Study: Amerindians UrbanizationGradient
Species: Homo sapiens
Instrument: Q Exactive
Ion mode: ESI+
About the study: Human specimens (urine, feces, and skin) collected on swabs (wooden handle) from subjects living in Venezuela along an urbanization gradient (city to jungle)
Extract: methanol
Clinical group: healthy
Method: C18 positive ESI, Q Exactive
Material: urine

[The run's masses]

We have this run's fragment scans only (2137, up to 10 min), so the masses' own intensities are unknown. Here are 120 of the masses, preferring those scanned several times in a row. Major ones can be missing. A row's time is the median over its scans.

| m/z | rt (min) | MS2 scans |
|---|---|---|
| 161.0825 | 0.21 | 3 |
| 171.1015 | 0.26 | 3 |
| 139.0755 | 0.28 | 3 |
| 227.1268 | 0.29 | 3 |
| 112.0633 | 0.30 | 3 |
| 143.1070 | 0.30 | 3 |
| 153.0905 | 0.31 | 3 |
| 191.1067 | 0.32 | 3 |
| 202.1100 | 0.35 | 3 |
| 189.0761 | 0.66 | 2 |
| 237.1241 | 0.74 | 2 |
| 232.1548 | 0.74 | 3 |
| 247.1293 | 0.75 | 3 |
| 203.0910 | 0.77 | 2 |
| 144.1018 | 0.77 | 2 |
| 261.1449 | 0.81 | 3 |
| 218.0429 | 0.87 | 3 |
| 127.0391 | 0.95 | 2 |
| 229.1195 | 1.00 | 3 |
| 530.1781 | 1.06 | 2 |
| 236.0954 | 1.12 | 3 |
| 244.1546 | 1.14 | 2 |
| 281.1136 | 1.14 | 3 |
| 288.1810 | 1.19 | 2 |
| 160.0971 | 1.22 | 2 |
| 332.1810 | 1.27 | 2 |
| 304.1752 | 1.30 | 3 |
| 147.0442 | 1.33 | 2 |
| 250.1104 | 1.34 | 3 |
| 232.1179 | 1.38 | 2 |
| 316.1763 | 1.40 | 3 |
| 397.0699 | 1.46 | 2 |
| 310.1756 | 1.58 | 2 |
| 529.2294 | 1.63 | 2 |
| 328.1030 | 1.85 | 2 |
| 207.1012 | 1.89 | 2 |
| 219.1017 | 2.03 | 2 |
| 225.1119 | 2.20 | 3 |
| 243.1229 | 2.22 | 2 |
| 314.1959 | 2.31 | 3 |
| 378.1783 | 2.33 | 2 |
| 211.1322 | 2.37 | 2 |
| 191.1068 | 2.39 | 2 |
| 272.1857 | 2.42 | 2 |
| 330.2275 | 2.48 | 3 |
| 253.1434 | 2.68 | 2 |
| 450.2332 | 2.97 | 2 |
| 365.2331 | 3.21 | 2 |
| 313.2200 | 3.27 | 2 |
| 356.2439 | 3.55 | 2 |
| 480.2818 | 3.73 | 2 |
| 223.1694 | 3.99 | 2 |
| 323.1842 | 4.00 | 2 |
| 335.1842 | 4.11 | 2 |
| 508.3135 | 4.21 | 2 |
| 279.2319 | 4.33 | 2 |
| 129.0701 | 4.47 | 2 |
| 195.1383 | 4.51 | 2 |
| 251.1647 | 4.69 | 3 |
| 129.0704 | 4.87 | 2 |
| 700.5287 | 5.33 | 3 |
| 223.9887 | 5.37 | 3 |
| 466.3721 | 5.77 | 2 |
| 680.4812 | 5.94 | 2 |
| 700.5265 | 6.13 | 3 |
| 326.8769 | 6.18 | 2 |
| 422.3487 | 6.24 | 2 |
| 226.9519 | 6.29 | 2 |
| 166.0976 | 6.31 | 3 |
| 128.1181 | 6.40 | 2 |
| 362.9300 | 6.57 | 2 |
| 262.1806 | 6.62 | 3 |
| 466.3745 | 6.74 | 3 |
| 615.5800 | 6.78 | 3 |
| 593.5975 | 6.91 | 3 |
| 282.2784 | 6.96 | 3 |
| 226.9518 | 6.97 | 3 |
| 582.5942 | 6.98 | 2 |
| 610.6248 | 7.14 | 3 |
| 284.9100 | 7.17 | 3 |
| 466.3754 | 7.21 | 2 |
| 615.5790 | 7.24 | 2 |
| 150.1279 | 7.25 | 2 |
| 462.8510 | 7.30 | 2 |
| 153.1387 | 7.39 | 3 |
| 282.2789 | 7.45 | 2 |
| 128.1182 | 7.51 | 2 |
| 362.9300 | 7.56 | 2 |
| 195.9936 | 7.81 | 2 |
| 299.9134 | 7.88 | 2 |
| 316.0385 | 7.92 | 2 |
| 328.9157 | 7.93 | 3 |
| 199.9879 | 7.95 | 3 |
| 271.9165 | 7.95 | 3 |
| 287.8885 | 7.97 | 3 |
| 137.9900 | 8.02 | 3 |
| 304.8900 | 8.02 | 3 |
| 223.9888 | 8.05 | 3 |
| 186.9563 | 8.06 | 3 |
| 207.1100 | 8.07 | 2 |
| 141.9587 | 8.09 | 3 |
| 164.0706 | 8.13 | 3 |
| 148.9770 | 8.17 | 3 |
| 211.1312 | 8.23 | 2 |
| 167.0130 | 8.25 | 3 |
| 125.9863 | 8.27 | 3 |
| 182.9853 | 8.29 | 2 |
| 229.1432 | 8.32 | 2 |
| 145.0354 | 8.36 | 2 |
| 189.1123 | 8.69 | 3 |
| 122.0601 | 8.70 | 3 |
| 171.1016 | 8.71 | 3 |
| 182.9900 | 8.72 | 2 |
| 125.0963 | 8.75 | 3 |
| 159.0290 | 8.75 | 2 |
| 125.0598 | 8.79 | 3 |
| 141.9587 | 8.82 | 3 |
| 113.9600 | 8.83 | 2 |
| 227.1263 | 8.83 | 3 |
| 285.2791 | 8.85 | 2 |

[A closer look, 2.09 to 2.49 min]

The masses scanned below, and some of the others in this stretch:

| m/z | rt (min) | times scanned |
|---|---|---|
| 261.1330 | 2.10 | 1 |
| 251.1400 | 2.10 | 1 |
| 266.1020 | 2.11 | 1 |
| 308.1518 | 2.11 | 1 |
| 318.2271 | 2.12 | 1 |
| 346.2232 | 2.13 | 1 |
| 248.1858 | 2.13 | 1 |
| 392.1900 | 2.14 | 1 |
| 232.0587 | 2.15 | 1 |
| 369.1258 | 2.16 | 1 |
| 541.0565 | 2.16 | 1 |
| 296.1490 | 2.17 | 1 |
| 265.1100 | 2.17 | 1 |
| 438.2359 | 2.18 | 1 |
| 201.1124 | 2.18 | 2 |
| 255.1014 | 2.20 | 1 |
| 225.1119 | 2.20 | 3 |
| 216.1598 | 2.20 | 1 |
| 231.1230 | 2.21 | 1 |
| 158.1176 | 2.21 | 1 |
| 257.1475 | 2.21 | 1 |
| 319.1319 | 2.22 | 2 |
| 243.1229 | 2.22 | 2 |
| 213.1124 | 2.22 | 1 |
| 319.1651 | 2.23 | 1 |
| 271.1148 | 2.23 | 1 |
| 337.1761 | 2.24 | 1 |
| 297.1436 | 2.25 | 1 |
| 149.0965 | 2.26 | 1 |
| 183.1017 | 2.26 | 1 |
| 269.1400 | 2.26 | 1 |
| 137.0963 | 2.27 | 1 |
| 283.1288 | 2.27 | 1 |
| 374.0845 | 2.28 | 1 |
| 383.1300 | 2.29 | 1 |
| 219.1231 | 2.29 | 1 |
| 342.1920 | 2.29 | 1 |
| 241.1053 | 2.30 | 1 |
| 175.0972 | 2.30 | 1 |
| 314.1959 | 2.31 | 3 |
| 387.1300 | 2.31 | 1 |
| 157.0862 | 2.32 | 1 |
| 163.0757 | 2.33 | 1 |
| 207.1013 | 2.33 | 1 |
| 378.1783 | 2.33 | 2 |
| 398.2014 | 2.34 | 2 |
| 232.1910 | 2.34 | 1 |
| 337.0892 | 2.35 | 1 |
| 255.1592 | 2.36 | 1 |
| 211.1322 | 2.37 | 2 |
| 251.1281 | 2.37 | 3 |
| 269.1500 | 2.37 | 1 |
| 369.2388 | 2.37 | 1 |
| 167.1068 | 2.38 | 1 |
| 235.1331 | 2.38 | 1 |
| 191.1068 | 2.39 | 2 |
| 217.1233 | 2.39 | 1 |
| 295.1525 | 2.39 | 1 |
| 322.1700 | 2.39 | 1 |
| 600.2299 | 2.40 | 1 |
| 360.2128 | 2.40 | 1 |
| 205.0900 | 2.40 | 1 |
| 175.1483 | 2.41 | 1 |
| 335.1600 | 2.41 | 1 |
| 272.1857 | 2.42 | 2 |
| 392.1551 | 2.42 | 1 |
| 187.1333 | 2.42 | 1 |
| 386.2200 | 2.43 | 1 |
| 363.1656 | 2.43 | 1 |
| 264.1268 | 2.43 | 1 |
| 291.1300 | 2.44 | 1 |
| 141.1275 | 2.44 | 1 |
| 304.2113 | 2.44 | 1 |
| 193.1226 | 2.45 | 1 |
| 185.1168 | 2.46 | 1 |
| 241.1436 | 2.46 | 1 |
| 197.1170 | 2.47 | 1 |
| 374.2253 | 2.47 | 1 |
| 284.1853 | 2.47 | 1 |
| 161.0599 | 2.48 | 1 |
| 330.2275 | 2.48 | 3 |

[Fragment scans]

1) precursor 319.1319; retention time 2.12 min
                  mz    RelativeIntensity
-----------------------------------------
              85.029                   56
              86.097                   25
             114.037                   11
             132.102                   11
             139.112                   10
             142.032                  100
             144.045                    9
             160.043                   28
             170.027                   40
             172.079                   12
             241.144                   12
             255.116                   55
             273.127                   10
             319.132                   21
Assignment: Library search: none. Tentative formulas, best first: C13H23N2O5S+, score 0.64. The first would be C13H22N2O5S as [M+H]+. Assuming C13H23N2O5S+: peaks explained: 273.127 C12H21N2O3S+, 255.116 C12H19N2O2S+, 241.144 C13H21O4+, 172.079 C8H14NOS+, 170.027 C7H8NO2S+, 160.043 C6H10NO2S+, 144.045 C9H6NO+, 142.032 C6H8NOS+, 139.112 C9H15O+, 132.102 C6H14NO2+, 114.037 C5H8NS+, 86.097 C5H12N+, 85.029 C4H5O2+. Neutral losses: CH2O2 + H2O to 255.116.

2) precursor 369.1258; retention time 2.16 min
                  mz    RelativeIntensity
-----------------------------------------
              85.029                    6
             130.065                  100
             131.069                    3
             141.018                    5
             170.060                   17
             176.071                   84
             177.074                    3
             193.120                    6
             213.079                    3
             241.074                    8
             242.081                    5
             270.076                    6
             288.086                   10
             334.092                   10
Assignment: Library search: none. No formula scored well. By mass alone: 130.065 C9H8N+, 85.029 C4H5O2+.

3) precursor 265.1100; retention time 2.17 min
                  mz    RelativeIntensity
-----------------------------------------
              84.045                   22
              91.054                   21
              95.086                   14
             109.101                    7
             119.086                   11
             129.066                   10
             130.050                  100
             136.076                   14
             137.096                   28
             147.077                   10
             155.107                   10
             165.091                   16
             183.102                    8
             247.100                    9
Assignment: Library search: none. No formula scored well. By mass alone: 119.086 C9H11+, 109.101 C8H13+, 95.086 C7H11+, 91.054 C7H7+, 84.045 C4H6NO+.

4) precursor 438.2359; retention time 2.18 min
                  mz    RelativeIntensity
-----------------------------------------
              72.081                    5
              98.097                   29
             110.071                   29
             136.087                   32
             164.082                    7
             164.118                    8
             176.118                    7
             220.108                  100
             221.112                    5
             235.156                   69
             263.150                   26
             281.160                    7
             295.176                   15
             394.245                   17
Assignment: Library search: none. No formula scored well. Neutral losses: CO2 to 394.245, C8H13NO5 to 235.156. By mass alone: 136.087 C7H10N3+, 110.071 C5H8N3+, 98.097 C6H12N+.

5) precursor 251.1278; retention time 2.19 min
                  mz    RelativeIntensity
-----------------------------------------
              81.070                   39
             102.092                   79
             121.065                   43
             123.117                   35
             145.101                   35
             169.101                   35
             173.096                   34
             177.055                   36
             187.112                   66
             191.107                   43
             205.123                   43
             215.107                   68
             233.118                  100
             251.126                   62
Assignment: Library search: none. No formula scored well. Neutral losses: H2O to 233.118, 2 H2O to 215.107, C2H4O2 to 191.107, CH2O2 + H2O to 187.112. By mass alone: 145.101 C11H13+, 123.117 C9H15+, 102.092 C5H12NO+, 81.070 C6H9+.

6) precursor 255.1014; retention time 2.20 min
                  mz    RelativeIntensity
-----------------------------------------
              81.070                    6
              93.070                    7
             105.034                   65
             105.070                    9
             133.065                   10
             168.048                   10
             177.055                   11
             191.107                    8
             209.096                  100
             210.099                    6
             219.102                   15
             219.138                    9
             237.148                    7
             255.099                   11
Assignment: [M+H]+ of C16H14O3; probably Ketoprofen, CC(C(=O)O)c1cccc(C(=O)c2ccccc2)c1 or a near isomer.
Possible structures for C16H14O3 [M+H]+ (probability): Ketoprofen, CC(C(=O)O)c1cccc(C(=O)c2ccccc2)c1 22% | 1-(4-benzoylphenyl)-2-hydroxypropan-1-one, CC(O)C(=O)c1ccc(C(=O)c2ccccc2)cc1 4% | none of these 74%
Fragment ions: 255.099 C16H15O3+ precursor | 209.096 C15H13O+ | 177.055 C10H9O3+ | 133.065 C9H9O+ | 105.070 C8H9+ | 105.034 C7H5O+ | 93.070 C7H9+ | 81.070 C6H9+

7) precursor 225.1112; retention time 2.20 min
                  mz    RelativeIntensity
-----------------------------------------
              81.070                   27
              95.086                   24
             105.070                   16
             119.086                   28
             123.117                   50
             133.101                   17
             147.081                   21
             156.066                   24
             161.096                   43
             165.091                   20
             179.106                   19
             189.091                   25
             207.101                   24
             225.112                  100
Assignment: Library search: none. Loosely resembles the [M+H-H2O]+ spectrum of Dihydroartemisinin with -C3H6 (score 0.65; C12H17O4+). Tentative formulas, best first: C12H17O4+, score 0.82. The first would be C12H16O4 as [M+H]+. Assuming C12H17O4+: fragments: 207.101 C12H15O3+, 189.091 C12H13O2+, 179.106 C11H15O2+, 165.091 C10H13O2+, 161.096 C11H13O+, 147.081 C10H11O+, 133.101 C10H13+, 123.117 C9H15+, 119.086 C9H11+, 105.070 C8H9+, 95.086 C7H11+, 81.070 C6H9+. Neutral losses: H2O to 207.101, 2 H2O to 189.091, C2H4O2 to 165.091, CH2O2 + H2O to 161.096.

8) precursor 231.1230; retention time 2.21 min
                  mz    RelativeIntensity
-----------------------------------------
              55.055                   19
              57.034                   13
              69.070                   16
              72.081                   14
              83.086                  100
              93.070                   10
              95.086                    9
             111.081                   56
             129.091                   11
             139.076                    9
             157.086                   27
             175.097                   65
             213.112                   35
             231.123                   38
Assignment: C11H19O5+; most likely C11H18O5 as [M+H]+. No structure assigned.
Possible structures for C11H18O5 [M+H]+ (probability): 8-(oxiran-2-ylmethoxy)-8-oxooctanoic acid, O=C(O)CCCCCCC(=O)OCC1CO1 28% | none of these 72%
Fragment ions: 231.123 C11H19O5+ precursor | 213.112 C11H17O4+ | 175.097 C8H15O4+ | 157.086 C8H13O3+ | 139.076 C8H11O2+ | 129.091 C7H13O2+ | 111.081 C7H11O+ | 95.086 C7H11+ | 93.070 C7H9+ | 83.086 C6H11+ | 69.070 C5H9+ | 57.034 C3H5O+ | 55.055 C4H7+

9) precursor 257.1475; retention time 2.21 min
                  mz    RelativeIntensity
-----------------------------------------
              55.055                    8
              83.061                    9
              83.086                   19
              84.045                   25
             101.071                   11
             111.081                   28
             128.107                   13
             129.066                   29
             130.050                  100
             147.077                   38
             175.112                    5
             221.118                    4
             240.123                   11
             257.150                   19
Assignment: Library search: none. No formula scored well. By mass alone: 147.077 C5H11N2O3+, 101.071 C4H9N2O+, 83.086 C6H11+, 55.055 C4H7+.

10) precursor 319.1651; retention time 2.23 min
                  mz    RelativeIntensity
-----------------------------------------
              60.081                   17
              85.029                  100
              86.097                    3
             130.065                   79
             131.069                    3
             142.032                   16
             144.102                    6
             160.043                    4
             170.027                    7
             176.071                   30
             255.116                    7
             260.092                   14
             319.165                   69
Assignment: [M+H]+ of C17H22N2O4, probably C[N+](C)(C)CC(CC(=O)[O-])OC(=O)Cc1c[nH]c2ccccc12.
Possible structures for C17H22N2O4 [M+H]+ (probability): C[N+](C)(C)CC(CC(=O)[O-])OC(=O)Cc1c[nH]c2ccccc12 71% | none of these 29%
Fragment ions: 319.165 C17H23N2O4+ precursor | 260.092 C14H14NO4+ | 176.071 C10H10NO2+ (*OC(=O)Cc1c[nH]c2ccccc12) | 144.102 C7H14NO2+ (*C(CC(=O)[O-])C[N+](C)(C)C) | 130.065 C9H8N+ indolylmethyl (quinolinium) | 85.029 C4H5O2+ acylcarnitine marker | 60.081 C3H10N+ protonated trimethylamine

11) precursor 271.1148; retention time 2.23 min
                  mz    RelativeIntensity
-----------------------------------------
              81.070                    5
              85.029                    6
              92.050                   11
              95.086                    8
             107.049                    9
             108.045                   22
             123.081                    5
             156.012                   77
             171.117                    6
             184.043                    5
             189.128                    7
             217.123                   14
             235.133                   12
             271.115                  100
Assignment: Ion formula probably C11H20NaO6+. This ion alone may not settle the call. Much of the strong signal is not assigned to this ion.

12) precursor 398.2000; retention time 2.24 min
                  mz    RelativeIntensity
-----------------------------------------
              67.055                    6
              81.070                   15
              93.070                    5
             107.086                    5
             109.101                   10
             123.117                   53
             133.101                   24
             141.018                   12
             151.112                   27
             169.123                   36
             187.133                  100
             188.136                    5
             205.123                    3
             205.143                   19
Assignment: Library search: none. Tentative formulas, best first: C20H32NO5S+, score 0.79; C16H32NO10+, score 0.12. The first would be C20H31NO5S as [M+H]+. Assuming C20H32NO5S+: assigned ions: 205.143 C10H21O4+, 187.133 C10H19O3+, 169.123 C10H17O2+, 151.112 C10H15O+, 141.018 C6H5O4+, 133.101 C10H13+, 123.117 C9H15+, 109.101 C8H13+, 107.086 C8H11+, 93.070 C7H9+, 81.070 C6H9+, 67.055 C5H7+.

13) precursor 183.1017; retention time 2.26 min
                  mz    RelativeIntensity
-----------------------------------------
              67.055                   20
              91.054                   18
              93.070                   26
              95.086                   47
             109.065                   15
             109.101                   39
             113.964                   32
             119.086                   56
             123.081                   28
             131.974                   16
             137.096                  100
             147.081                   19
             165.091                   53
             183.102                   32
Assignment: The ion is C10H15O3+. This scan alone may not settle the call.
Fragment ions: 183.102 C10H15O3+ precursor | 165.091 C10H13O2+ | 147.081 C10H11O+ | 137.096 C9H13O+ | 123.081 C8H11O+ | 119.086 C9H11+ | 109.101 C8H13+ | 109.065 C7H9O+ | 95.086 C7H11+ | 93.070 C7H9+ | 91.054 C7H7+ | 67.055 C5H7+

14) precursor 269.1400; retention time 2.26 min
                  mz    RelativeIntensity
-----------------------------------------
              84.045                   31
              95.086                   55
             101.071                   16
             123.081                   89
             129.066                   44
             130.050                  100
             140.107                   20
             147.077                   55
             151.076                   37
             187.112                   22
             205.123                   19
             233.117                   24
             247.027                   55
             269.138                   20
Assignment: Ion formula probably C14H21O5+. This scan alone may not settle the call. Much of the strong signal is not assigned to this ion.

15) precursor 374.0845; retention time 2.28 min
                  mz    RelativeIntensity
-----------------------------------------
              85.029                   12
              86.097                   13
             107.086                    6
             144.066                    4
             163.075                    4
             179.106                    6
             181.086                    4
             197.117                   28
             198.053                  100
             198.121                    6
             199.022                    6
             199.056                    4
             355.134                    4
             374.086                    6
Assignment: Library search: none. Tentative formulas, best first: C14H20N3O5S2+, score 0.20. Neutral losses: C6H8O6 to 198.053. By mass alone: 107.086 C8H11+, 86.097 C5H12N+, 85.029 C4H5O2+.

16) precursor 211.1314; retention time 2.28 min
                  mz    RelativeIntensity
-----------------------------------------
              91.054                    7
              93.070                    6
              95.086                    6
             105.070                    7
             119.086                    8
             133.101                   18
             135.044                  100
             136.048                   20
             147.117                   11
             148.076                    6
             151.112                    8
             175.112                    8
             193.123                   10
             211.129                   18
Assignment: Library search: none. No formula scored well. By mass alone: 147.117 C11H15+, 133.101 C10H13+, 119.086 C9H11+, 105.070 C8H9+, 95.086 C7H11+, 93.070 C7H9+, 91.054 C7H7+.

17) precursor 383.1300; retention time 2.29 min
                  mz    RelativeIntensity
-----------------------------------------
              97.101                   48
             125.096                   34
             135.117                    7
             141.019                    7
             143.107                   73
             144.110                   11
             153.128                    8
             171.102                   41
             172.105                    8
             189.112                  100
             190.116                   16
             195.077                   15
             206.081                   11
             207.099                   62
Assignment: Ion formula probably C16H24NaO9+. This scan alone may not settle the call.
Fragment ions: 207.099 C10H16NaO3+ | 189.112 C9H17O4+ | 171.102 C9H15O3+ | 153.128 C10H17O+ | 143.107 C8H15O2+ | 141.019 C6H5O4+ | 135.117 C10H15+ | 125.096 C8H13O+ | 97.101 C7H13+

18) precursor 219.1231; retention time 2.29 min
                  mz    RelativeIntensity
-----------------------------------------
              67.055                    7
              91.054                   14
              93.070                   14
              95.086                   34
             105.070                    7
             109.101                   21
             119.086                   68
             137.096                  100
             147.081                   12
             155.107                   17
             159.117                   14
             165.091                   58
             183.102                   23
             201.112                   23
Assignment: Tentatively 4-hydroxydecanedioic acid, O=C(O)CCCCCC(O)CCC(=O)O or a related isomer (C10H18O5, [M+H]+). Class: Hydroxy acids and derivatives.
Fragment ions: 201.112 C10H17O4+ | 183.102 C10H15O3+ | 165.091 C10H13O2+ | 155.107 C9H15O2+ | 147.081 C10H11O+ | 137.096 C9H13O+ | 119.086 C9H11+ | 109.101 C8H13+ | 105.070 C8H9+ | 95.086 C7H11+ | 93.070 C7H9+ | 91.054 C7H7+ | 67.055 C5H7+

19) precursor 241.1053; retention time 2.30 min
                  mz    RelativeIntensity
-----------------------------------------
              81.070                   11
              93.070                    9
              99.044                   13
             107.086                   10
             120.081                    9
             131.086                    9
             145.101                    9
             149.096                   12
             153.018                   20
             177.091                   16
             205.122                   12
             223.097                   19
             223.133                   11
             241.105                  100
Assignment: Comes out with scan 18, and together they fit one molecule, C10H18O5, as [M+H]+ there and [M+Na]+ here. From this scan alone: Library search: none. No formula scored well. By mass alone: 131.086 C10H11+, 120.081 C8H10N+, 107.086 C8H11+, 93.070 C7H9+, 81.070 C6H9+.

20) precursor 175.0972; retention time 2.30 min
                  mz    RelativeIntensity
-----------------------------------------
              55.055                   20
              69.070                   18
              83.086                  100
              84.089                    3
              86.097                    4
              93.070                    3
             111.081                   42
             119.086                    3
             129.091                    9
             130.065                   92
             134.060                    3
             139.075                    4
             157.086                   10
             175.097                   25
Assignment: [M+H]+ of C8H14O4; best candidate, uncertain: Suberic acid, O=C(O)CCCCCCC(=O)O. Class: Fatty Acyls.
Possible structures for C8H14O4 [M+H]+ (probability): Suberic acid, O=C(O)CCCCCCC(=O)O 54% | none of these 46%
Fragment ions: 175.097 C8H15O4+ precursor | 157.086 C8H13O3+ | 139.075 C8H11O2+ | 129.091 C7H13O2+ | 111.081 C7H11O+ | 83.086 C6H11+ | 69.070 C5H9+ | 55.055 C4H7+

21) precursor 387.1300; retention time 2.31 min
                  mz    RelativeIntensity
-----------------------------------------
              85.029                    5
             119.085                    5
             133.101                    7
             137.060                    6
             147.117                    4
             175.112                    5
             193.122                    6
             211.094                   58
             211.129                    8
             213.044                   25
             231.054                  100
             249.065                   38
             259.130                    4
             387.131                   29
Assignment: Ion formula probably C17H23O10+. This scan alone may not settle the call. Much of the strong signal is not assigned to this ion.

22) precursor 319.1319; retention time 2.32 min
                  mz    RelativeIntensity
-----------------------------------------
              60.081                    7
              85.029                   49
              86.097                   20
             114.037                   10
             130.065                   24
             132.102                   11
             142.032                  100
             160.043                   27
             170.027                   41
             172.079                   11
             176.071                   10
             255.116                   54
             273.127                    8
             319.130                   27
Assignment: Ion formula probably C13H23N2O5S+. This ion alone may not settle the call.
Fragment ions: 319.130 C13H23N2O5S+ precursor | 273.127 C12H21N2O3S+ | 255.116 C12H19N2O2S+ | 176.071 C10H10NO2+ | 172.079 C8H14NOS+ | 170.027 C7H8NO2S+ | 160.043 C6H10NO2S+ | 142.032 C6H8NOS+ | 132.102 C6H14NO2+ | 130.065 C9H8N+ | 114.037 C5H8NS+ | 86.097 C5H12N+ | 85.029 C4H5O2+ | 60.081 C3H10N+

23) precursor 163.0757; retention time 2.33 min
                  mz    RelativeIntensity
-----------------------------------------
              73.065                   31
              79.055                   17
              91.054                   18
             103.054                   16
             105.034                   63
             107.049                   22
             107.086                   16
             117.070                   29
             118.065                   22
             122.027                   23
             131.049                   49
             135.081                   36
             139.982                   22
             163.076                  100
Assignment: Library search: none. Tentative formulas, best first: C10H11O2+, score 0.86. Assuming C10H11O2+: fragment formulas: 135.081 C9H11O+, 131.049 C9H7O+, 117.070 C9H9+, 107.086 C8H11+, 107.049 C7H7O+, 105.034 C7H5O+, 103.054 C8H7+, 91.054 C7H7+, 79.055 C6H7+. Neutral losses: CO to 135.081, CH4O to 131.049, CH2O2 to 117.070, C2H4O2 to 103.054.

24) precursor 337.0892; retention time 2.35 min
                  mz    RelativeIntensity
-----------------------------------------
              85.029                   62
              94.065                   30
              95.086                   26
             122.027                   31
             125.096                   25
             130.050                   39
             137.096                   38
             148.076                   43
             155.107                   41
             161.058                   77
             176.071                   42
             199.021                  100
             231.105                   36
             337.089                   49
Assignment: C14H18NaO8+; most likely C14H18O8 as [M+Na]+. No structure assigned. Class: Organooxygen compounds.
Fragment ions: 337.089 C14H18NaO8+ precursor | 199.021 C6H8NaO6+ | 161.058 C8H10NaO2+ | 155.107 C9H15O2+ | 137.096 C9H13O+ | 125.096 C8H13O+ | 95.086 C7H11+ | 85.029 C4H5O2+

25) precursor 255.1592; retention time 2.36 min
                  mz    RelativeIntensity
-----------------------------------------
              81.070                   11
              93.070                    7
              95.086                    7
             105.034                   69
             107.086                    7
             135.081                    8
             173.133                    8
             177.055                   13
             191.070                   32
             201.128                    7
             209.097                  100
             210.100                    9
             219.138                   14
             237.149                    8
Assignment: The ion is C14H23O4+. Much of the strong signal is not assigned to this ion.

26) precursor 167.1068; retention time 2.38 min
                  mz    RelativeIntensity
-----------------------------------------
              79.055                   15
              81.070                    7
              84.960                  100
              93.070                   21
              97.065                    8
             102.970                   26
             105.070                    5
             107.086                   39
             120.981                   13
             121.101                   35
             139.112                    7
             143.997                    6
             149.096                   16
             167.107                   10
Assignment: The ion is C10H15O2+. Possibly formed in the source.

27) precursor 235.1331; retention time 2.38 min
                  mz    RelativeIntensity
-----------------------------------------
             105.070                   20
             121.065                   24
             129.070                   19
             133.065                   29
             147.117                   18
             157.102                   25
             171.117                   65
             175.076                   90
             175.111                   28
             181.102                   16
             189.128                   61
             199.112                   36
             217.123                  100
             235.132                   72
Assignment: Level 3: related to the [M+H]+ ion of parthenolide, C=C1C(=O)OC2C1CCC(C)=CCCC1(C)OC21, with -CH2 (-14.0157 Da). Formula C14H18O3, [M+H]+. Likely change: one CH2 fewer (demethylated form or lower homolog). The formula is firmer than the structure.
Fragment ions: 235.132 C14H19O3+ precursor | 217.123 C14H17O2+ | 199.112 C14H15O+ | 189.128 C13H17O+ | 181.102 C14H13+ | 175.111 C12H15O+ | 175.076 C11H11O2+ | 171.117 C13H15+ | 157.102 C12H13+ | 147.117 C11H15+ | 133.065 C9H9O+ | 129.070 C10H9+ | 121.065 C8H9O+ | 105.070 C8H9+

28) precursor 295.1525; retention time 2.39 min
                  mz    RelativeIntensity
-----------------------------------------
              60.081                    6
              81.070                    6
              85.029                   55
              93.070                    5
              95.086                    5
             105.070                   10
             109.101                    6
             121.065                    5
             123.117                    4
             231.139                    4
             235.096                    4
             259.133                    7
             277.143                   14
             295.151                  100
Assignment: Ion formula probably C14H24NaO5+. This ion alone may not settle the call.
Fragment ions: 295.151 C14H24NaO5+ precursor | 277.143 C14H22NaO4+ | 123.117 C9H15+ | 121.065 C8H9O+ | 109.101 C8H13+ | 105.070 C8H9+ | 95.086 C7H11+ | 93.070 C7H9+ | 85.029 C4H5O2+ | 81.070 C6H9+

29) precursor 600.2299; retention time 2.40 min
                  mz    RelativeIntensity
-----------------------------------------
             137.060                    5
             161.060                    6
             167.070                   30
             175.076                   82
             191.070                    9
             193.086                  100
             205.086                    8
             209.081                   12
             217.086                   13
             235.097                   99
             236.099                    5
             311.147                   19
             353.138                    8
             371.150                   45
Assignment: C27H38NO14+; most likely C27H34O14 as [M+NH4]+. No structure assigned.
Possible structures for C27H34O14 [M+NH4]+ (probability): COc1cc(C2c3c(cc(OC)c(O)c3O)CC(CO)C2COC2OC(C(=O)O)C(O)C(O)C2O)cc(OC)c1O 15% | none of these 85%
Fragment ions: 371.150 C21H23O6+ | 235.097 C13H15O4+ | 217.086 C13H13O3+ | 209.081 C11H13O4+ | 205.086 C12H13O3+ | 193.086 C11H13O3+ | 191.070 C11H11O3+ | 175.076 C11H11O2+ | 167.070 C9H11O3+ | 161.060 C10H9O2+ | 137.060 C8H9O2+

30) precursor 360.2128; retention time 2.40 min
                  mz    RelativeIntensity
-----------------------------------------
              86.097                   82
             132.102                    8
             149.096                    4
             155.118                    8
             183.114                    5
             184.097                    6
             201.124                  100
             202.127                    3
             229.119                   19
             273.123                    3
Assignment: Tentatively Asp-Ile-Ile, CCC(C)C(NC(=O)C(NC(=O)C(N)CC(=O)O)C(C)CC)C(=O)O or a related isomer (C16H29N3O6, [M+H]+).
Fragment ions: 229.119 C10H17N2O4+ | 201.124 C9H17N2O3+ | 184.097 C9H14NO3+ | 155.118 C8H15N2O+ | 149.096 C10H13O+ | 132.102 C6H14NO2+ | 86.097 C5H12N+

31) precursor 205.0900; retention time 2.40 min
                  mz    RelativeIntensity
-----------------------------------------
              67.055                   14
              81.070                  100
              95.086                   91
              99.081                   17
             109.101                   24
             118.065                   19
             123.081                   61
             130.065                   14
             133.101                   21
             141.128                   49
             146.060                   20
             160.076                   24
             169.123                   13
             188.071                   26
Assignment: Ion formula probably C9H17O3S+.
Possible structures for C9H16O3S [M+H]+ (probability): C[S+]([O-])CCCCC1CCC(=O)O1 (in silico) 10% | none of these 90%
Fragment ions: 141.128 C9H17O+ | 123.081 C8H11O+ | 109.101 C8H13+ | 99.081 C6H11O+ | 95.086 C7H11+ | 81.070 C6H9+ | 67.055 C5H7+

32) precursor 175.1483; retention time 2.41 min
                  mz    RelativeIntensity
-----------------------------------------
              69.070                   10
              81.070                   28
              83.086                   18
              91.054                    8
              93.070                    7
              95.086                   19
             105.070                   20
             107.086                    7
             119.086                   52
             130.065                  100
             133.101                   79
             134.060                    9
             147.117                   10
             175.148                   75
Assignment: The ion is C13H19+.
Fragment ions: 175.148 C13H19+ precursor | 147.117 C11H15+ | 133.101 C10H13+ | 119.086 C9H11+ | 107.086 C8H11+ | 105.070 C8H9+ | 95.086 C7H11+ | 93.070 C7H9+ | 91.054 C7H7+ | 83.086 C6H11+ | 81.070 C6H9+ | 69.070 C5H9+

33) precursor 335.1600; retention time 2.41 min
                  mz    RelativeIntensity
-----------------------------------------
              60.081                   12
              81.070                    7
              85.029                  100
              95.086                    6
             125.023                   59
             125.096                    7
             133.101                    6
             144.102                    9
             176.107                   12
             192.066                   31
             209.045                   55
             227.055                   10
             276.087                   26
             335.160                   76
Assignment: C17H23N2O5+; most likely C17H22N2O5 as [M+H]+. No structure assigned.
Fragment ions: 335.160 C17H23N2O5+ precursor | 276.087 C14H14NO5+ | 209.045 C10H9O5+ | 192.066 C10H10NO3+ | 176.107 C11H14NO+ | 144.102 C7H14NO2+ | 133.101 C10H13+ | 125.096 C8H13O+ | 125.023 C6H5O3+ | 95.086 C7H11+ | 85.029 C4H5O2+ | 81.070 C6H9+ | 60.081 C3H10N+

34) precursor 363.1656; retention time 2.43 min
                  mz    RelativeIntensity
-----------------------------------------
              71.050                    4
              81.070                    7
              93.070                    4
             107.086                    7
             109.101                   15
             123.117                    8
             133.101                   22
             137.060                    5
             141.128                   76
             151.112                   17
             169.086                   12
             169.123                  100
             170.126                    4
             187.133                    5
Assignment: C16H27O9+; most likely C16H26O9 as [M+H]+. No structure assigned.
Fragment ions: 187.133 C10H19O3+ | 169.123 C10H17O2+ | 169.086 C9H13O3+ | 151.112 C10H15O+ | 141.128 C9H17O+ | 137.060 C8H9O2+ | 133.101 C10H13+ | 123.117 C9H15+ | 109.101 C8H13+ | 107.086 C8H11+ | 81.070 C6H9+ | 71.050 C4H7O+

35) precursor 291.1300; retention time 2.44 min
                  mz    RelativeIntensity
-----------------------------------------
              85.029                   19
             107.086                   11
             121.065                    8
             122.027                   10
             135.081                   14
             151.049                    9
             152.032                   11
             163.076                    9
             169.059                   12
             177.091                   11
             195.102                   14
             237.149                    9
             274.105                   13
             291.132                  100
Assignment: Ion formula probably C13H20N2NaO4+. This ion alone may not settle the call.
Fragment ions: 291.132 C13H20N2NaO4+ precursor | 274.105 C13H17NNaO4+ | 195.102 C11H15O3+ | 177.091 C11H13O2+ | 169.059 C5H10N2NaO3+ | 163.076 C10H11O2+ | 152.032 C5H7NNaO3+ | 151.049 C5H8N2NaO2+ | 135.081 C9H11O+ | 121.065 C8H9O+ | 107.086 C8H11+ | 85.029 C4H5O2+

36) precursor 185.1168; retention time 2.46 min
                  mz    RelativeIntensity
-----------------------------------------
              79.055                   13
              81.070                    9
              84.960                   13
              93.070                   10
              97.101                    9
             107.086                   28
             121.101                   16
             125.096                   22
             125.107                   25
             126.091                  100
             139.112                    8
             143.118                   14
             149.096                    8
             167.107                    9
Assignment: C10H17O3+; most likely C10H16O3 as [M+H]+. No structure assigned. Much of the strong signal is not assigned to this ion.

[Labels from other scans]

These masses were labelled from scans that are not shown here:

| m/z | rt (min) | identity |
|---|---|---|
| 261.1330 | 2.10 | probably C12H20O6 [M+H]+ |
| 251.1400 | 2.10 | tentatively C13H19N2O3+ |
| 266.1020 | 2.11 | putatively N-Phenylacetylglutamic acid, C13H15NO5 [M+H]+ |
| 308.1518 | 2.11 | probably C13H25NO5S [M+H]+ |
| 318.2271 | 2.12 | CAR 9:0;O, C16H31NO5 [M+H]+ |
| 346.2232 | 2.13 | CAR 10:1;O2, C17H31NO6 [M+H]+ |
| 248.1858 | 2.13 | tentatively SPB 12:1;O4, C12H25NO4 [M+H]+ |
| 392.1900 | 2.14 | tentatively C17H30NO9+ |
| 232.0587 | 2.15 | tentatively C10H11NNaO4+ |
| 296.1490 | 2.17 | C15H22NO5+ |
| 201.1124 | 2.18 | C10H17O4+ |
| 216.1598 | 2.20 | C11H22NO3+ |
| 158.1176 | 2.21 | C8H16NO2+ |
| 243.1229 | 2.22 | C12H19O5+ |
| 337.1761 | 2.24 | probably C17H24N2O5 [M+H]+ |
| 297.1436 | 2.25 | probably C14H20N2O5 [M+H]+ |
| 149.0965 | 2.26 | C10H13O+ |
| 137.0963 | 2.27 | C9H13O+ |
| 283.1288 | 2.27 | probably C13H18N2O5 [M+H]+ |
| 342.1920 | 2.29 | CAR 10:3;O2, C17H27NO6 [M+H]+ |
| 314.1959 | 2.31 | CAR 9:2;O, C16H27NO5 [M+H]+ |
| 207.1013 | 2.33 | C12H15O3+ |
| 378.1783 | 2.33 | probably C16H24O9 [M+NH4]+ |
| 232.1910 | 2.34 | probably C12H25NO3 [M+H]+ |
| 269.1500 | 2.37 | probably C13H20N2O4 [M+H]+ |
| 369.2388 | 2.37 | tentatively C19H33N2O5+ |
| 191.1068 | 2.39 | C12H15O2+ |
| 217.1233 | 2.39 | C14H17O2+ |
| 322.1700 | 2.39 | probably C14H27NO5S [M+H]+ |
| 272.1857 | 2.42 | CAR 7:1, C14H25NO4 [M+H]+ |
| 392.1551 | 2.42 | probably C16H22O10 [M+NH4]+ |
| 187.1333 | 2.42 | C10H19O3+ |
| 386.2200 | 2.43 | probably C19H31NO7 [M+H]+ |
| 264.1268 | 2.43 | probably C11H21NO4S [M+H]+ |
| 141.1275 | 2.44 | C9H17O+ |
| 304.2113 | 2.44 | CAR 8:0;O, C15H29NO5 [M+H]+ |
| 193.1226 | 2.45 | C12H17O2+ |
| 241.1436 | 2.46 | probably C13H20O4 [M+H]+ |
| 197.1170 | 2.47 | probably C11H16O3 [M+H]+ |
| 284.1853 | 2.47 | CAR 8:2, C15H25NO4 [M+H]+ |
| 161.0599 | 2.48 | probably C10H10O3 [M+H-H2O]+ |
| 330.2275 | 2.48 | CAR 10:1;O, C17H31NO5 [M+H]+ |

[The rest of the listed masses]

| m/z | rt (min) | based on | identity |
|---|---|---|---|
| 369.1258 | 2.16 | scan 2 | unassigned |
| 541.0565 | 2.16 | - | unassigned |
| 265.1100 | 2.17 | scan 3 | unassigned |
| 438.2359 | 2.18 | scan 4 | unassigned |
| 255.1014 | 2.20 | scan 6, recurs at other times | likely Ketoprofen or an isomer, C16H14O3 [M+H]+ (perhaps background, or a peak's tail) |
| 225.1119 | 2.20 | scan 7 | unassigned |
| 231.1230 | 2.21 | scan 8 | probably C11H18O5 [M+H]+ |
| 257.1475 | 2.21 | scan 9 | unassigned |
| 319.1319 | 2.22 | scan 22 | tentatively C13H23N2O5S+ |
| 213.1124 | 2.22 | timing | probably [M+H-H2O]+ of the molecule that gives 231.1230 (C11H18O5) |
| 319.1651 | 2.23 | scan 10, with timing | likely C[N+](C)(C)CC(CC(=O)[O-])OC(=O)Cc1c[nH]c2ccccc12, C17H22N2O4 [M+H]+, though it may just be [M+H-H2O]+ of the molecule that gives 337.1761 (C17H24N2O5) |
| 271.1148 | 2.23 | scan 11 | tentatively C11H20NaO6+ (the spectrum may be mixed) |
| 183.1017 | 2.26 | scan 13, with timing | probably [M+H-2H2O]+ of the molecule that gives 219.1231 (tentatively 4-hydroxydecanedioic acid or an isomer) |
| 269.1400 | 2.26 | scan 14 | tentatively C14H21O5+ (the spectrum may be mixed) |
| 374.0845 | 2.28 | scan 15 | unassigned |
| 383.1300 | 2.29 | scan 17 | tentatively C16H24NaO9+ |
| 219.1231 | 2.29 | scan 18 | tentatively 4-hydroxydecanedioic acid or an isomer, C10H18O5 [M+H]+ |
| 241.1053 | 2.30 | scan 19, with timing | probably [M+Na]+ of the molecule that gives 219.1231 (tentatively 4-hydroxydecanedioic acid or an isomer) |
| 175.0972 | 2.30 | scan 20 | tentatively Suberic acid, C8H14O4 [M+H]+ |
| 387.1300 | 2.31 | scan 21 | tentatively C17H23O10+ (the spectrum may be mixed) |
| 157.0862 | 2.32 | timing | probably [M+H-H2O]+ of the molecule that gives 175.0972 (tentatively Suberic acid) |
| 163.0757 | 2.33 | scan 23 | unassigned |
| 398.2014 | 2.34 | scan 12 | unassigned |
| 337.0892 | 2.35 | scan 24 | probably C14H18O8 [M+Na]+ |
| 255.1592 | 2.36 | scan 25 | probably C14H23O4+ (the spectrum may be mixed) |
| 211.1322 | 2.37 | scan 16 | unassigned |
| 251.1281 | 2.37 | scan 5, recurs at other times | unassigned (perhaps background, or a peak's tail) |
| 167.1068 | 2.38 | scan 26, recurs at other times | probably C10H15O2+ (perhaps background, or a peak's tail) |
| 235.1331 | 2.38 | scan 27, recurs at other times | probably C14H18O3 [M+H]+ (perhaps background, or a peak's tail) |
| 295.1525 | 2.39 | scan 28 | tentatively C14H24NaO5+ |
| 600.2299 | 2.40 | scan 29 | probably C27H34O14 [M+NH4]+ |
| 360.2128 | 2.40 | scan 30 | tentatively Asp-Ile-Ile or an isomer, C16H29N3O6 [M+H]+ |
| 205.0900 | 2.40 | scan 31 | tentatively C9H17O3S+ |
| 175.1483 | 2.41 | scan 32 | C13H19+ |
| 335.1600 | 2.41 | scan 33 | probably C17H22N2O5 [M+H]+ |
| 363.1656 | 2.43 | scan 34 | probably C16H26O9 [M+H]+ |
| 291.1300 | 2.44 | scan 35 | tentatively C13H20N2NaO4+ |
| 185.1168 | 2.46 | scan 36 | probably C10H16O3 [M+H]+ (the spectrum may be mixed) |
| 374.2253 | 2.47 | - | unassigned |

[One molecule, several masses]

- At 2.21 min, 2 masses probably come from one molecule, C11H18O5: 231.1230 [M+H]+ and 213.1124 [M+H-H2O]+.
- At 2.29 min, 3 masses probably come from one molecule, tentatively 4-hydroxydecanedioic acid or an isomer (C10H18O5): 219.1231 [M+H]+, 241.1053 [M+Na]+ and 183.1017 [M+H-2H2O]+.
- At 2.30 min, 2 masses probably come from one molecule, tentatively Suberic acid (C8H14O4): 175.0972 [M+H]+ and 157.0862 [M+H-H2O]+.